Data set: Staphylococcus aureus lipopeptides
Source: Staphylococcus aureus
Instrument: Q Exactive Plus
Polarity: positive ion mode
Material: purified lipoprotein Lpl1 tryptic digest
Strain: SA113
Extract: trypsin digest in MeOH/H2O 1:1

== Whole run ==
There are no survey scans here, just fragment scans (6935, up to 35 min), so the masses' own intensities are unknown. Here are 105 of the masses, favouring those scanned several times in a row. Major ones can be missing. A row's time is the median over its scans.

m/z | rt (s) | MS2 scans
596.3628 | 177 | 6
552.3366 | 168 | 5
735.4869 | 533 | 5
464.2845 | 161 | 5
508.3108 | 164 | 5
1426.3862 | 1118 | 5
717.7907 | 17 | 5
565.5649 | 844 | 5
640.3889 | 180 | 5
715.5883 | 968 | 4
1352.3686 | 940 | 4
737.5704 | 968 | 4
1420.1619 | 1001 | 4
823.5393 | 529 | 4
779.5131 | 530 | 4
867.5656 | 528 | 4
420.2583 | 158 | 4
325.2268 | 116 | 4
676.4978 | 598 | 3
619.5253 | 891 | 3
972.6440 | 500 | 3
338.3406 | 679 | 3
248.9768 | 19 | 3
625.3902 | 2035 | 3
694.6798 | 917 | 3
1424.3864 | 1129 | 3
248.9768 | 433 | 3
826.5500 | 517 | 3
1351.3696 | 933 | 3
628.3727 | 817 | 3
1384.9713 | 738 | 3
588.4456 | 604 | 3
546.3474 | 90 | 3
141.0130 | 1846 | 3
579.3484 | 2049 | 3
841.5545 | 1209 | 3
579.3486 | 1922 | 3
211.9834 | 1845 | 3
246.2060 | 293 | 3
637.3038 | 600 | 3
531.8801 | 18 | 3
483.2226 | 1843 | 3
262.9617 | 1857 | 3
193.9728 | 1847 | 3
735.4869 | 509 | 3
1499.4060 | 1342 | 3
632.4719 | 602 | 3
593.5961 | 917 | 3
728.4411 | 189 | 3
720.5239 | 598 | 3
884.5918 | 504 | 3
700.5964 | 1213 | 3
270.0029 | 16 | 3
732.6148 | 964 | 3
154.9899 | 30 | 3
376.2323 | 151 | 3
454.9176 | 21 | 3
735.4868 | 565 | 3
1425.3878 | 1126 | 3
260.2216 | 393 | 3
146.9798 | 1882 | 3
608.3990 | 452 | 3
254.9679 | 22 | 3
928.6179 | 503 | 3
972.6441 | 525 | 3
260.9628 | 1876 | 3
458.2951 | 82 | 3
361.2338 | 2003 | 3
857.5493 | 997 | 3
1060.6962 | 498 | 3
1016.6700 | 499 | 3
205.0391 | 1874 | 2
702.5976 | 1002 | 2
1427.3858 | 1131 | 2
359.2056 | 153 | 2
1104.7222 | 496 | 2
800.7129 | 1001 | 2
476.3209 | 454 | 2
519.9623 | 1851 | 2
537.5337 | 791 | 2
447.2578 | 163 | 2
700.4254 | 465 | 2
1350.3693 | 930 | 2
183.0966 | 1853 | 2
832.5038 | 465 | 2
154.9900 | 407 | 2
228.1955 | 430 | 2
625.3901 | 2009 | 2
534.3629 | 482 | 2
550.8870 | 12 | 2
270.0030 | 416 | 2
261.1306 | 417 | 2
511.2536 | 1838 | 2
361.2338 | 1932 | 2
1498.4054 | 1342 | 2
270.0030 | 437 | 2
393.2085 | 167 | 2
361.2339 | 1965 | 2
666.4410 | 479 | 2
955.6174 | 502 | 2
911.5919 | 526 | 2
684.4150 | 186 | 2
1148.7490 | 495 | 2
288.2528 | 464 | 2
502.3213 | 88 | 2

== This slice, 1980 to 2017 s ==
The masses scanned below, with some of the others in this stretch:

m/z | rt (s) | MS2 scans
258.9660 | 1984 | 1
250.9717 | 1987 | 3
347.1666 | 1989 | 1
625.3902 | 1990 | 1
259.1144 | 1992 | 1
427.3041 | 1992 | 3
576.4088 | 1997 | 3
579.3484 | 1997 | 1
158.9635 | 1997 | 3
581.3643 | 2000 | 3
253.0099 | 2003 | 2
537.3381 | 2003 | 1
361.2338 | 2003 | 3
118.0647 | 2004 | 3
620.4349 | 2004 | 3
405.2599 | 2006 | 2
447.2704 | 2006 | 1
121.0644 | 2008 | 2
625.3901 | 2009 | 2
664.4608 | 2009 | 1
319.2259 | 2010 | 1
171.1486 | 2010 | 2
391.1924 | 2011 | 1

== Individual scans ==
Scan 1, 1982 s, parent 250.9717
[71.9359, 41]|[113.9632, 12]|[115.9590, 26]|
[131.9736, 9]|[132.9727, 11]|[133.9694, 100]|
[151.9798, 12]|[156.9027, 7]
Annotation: Likely inorganic or metal-containing ion. (p = 0.80)

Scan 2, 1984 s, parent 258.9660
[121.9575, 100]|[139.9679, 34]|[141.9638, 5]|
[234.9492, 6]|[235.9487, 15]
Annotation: Likely inorganic or metal-containing ion. (p = 0.80)

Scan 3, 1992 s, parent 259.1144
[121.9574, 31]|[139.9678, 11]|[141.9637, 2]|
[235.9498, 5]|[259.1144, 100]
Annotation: Likely inorganic or metal-containing ion. (p = 0.80)

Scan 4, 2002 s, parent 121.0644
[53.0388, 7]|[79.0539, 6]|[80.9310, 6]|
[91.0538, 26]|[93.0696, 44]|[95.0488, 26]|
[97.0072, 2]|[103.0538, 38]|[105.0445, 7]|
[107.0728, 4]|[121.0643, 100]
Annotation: Composition C8H9O+; not identified further. Possibly formed in the source. (p = 1.00).
Peaks: 53.0388 C4H5+; 79.0539 C6H7+; 91.0538 C7H7+; 93.0696 C7H9+; 95.0488 C6H7O+; 103.0538 C8H7+; 121.0643 precursor

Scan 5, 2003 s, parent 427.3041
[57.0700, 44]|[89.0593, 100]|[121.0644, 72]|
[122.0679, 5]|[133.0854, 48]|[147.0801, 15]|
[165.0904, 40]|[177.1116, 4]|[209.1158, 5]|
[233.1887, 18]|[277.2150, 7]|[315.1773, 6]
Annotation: Tentatively CC(C)(C)CC(C)(C)c1ccc(OCCOCCOCCOCCOCCO)cc1 or a related isomer (C24H42O6, [M+H]+). (p = 0.52).
Candidates for C24H42O6 [M+H]+, with the chance of each: CC(C)(C)CC(C)(C)c1ccc(OCCOCCOCCOCCOCCO)cc1, p=0.40; something else, p=0.60
Peaks: 57.0700 C4H9+; 121.0644 C8H9O+; 147.0801 C10H11O+; 165.0904 C10H13O2+; 209.1158 C12H17O3+; 233.1887 C16H25O+; 277.2150 C18H29O2+

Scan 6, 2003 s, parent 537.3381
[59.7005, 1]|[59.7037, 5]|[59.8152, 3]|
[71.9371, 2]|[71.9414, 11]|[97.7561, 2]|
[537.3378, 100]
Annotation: Composition C28H50NaO8+; not identified further. This ion alone may not settle the call.

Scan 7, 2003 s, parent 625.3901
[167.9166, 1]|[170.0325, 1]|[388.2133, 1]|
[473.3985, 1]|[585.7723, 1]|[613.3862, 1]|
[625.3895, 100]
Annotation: Composition C32H58NaO10+; not identified further. This ion alone may not settle the call.

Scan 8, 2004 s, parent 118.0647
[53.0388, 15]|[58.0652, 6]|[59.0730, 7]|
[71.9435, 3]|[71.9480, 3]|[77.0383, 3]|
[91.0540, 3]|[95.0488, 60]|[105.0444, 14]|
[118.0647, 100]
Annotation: Tentative composition C8H8N+.

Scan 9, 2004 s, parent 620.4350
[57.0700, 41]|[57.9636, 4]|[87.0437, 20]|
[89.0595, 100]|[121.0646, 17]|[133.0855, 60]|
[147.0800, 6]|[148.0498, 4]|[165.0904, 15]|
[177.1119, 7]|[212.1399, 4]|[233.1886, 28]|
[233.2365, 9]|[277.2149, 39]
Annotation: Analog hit: Nonoxynol-9 | CCCCCCCCCc1ccc(OCCOCCOCCOCCOCCOCCOCCOCCOCCO)cc1 | [M+NH4]+ | delta -14.0157 | -CH2. Likely C32H58O10, observed as [M+NH4]+. Suggests one CH2 fewer (demethylated form or lower homolog). The scaffold is a hypothesis.
Peaks: 57.0700 C4H9+; 87.0437 C4H7O2+; 89.0595 C4H9O2+; 121.0646 C8H9O+; 133.0855 C6H13O3+; 147.0800 C10H11O+; 165.0904 C10H13O2+; 177.1119 C8H17O4+; 233.1886 C16H25O+; 277.2149 C18H29O2+

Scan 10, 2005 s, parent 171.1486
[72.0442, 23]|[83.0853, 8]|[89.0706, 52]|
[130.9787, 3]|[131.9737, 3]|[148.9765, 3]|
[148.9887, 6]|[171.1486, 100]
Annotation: Ion C9H19N2O+, likely [M+H]+ of C9H18N2O; structure open. (p = 0.88).
Candidates for C9H18N2O [M+H]+, with the chance of each: 3-Cyclohexyl-1,1-dimethylurea, CN(C)C(=O)NC1CCCCC1, p=0.14; something else, p=0.86
Peaks: 72.0442 C3H6NO+; 83.0853 C6H11+; 89.0706 C3H9N2O+; 171.1486 precursor

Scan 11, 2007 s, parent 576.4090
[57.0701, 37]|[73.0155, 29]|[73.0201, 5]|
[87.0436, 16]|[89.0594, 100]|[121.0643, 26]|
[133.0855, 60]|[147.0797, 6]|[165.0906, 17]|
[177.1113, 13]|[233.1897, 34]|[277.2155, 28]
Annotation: Composition C30H58NO9+; not identified further. (p = 1.00).
Peaks: 57.0701 C4H9+; 87.0436 C4H7O2+; 89.0594 C4H9O2+; 121.0643 C8H9O+; 133.0855 C6H13O3+; 147.0797 C10H11O+; 165.0906 C10H13O2+; 177.1113 C8H17O4+; 233.1897 C16H25O+; 277.2155 C18H29O2+

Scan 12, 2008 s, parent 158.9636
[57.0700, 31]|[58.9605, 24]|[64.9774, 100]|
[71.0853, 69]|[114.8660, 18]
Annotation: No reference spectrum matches. No confident formula.

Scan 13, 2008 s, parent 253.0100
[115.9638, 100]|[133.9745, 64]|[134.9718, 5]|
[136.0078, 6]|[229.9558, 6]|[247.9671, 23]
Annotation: Likely inorganic or metal-containing ion. (p = 0.80)

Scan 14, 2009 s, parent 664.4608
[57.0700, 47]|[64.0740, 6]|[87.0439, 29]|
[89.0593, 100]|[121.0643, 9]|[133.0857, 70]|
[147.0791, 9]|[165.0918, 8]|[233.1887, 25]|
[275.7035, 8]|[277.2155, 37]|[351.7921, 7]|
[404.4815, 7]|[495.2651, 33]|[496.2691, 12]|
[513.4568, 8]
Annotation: Composition C34H66NO11+; not identified further. (p = 0.99).
Peaks: 57.0700 C4H9+; 87.0439 C4H7O2+; 89.0593 C4H9O2+; 121.0643 C8H9O+; 133.0857 C6H13O3+; 147.0791 C10H11O+; 233.1887 C16H25O+; 277.2155 C18H29O2+

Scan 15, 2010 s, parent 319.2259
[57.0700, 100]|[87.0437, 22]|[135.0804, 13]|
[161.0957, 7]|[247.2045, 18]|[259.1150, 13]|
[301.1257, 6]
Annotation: Composition C20H31O3+; not identified further. (p = 1.00).
Peaks: 57.0700 C4H9+; 87.0437 C4H7O2+; 135.0804 C9H11O+; 161.0957 C11H13O+; 247.2045 C17H27O+

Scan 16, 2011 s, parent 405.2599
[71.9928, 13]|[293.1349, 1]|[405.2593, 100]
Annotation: Composition C22H38NaO5+; not identified further. This ion alone may not settle the call.

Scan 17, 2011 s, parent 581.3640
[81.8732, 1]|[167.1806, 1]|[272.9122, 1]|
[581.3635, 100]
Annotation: Composition C30H54NaO9+; not identified further. This ion alone may not settle the call.

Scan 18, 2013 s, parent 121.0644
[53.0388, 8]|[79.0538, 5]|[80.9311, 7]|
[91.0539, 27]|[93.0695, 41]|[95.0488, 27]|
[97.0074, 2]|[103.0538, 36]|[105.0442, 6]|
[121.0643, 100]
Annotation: Composition C8H9O+; not identified further. Possibly formed in the source. (p = 1.00).
Peaks: 53.0388 C4H5+; 79.0538 C6H7+; 91.0539 C7H7+; 93.0695 C7H9+; 95.0488 C6H7O+; 103.0538 C8H7+; 121.0643 precursor

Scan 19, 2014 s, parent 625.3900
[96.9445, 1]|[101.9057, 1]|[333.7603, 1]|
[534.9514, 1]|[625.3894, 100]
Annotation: Composition C32H58NaO10+; not identified further. This ion alone may not settle the call.

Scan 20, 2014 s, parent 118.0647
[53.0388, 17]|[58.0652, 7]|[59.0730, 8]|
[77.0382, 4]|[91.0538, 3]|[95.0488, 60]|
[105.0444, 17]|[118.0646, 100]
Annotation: Tentative composition C8H8N+.

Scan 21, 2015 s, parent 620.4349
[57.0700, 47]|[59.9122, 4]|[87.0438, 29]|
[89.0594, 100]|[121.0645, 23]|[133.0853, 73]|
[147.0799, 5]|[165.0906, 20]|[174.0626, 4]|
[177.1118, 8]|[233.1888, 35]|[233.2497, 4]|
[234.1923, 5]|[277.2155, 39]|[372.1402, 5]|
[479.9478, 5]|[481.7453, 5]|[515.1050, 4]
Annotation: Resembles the [M+NH4]+ spectrum of Nonoxynol-9 (CCCCCCCCCc1ccc(OCCOCCOCCOCCOCCOCCOCCOCCOCCO)cc1, m/z 634.4525); the precursor differs by -CH2. Formula C32H58O10, [M+NH4]+. Reads as one CH2 fewer (demethylated form or lower homolog). The scaffold is a hypothesis.
Peaks: 57.0700 C4H9+; 87.0438 C4H7O2+; 89.0594 C4H9O2+; 121.0645 C8H9O+; 133.0853 C6H13O3+; 147.0799 C10H11O+; 165.0906 C10H13O2+; 177.1118 C8H17O4+; 233.1888 C16H25O+; 277.2155 C18H29O2+

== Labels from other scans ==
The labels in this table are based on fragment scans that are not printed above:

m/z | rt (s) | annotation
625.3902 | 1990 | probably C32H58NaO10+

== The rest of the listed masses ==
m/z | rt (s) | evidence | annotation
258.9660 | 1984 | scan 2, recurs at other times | probably an inorganic or metal-containing ion (perhaps background, or a peak's tail)
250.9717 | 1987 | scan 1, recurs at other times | probably an inorganic or metal-containing ion (perhaps background, or a peak's tail)
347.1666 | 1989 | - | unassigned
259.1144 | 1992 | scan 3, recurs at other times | probably an inorganic or metal-containing ion (perhaps background, or a peak's tail)
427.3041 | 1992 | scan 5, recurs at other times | tentatively CC(C)(C)CC(C)(C)c1ccc(OCCOCCOCCOCCOCCO)cc1 or an isomer, C24H42O6 [M+H]+, usually a lab contaminant (perhaps background, or a peak's tail)
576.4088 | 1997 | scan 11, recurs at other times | C30H58NO9+ (perhaps background, or a peak's tail)
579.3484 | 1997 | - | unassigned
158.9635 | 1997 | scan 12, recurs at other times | unassigned (perhaps background, or a peak's tail)
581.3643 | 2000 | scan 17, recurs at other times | probably C30H54NaO9+ (perhaps background, or a peak's tail)
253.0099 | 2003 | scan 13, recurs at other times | probably an inorganic or metal-containing ion (perhaps background, or a peak's tail)
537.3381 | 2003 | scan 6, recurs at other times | probably C28H50NaO8+ (perhaps background, or a peak's tail)
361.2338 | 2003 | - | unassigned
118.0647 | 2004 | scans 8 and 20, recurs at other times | tentatively C8H8N+ (perhaps background, or a peak's tail)
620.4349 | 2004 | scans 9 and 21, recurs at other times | probably C32H58O10 [M+NH4]+ (perhaps background, or a peak's tail)
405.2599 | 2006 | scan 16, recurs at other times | probably C22H38NaO5+ (perhaps background, or a peak's tail)
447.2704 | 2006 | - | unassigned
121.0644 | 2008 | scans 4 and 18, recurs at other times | C8H9O+ (perhaps background, or a peak's tail)
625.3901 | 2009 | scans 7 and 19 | probably C32H58NaO10+
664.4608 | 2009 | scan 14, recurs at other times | C34H66NO11+ (perhaps background, or a peak's tail)
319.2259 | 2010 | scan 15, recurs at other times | C20H31O3+ (perhaps background, or a peak's tail)
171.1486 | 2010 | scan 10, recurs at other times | probably C9H18N2O [M+H]+ (perhaps background, or a peak's tail)
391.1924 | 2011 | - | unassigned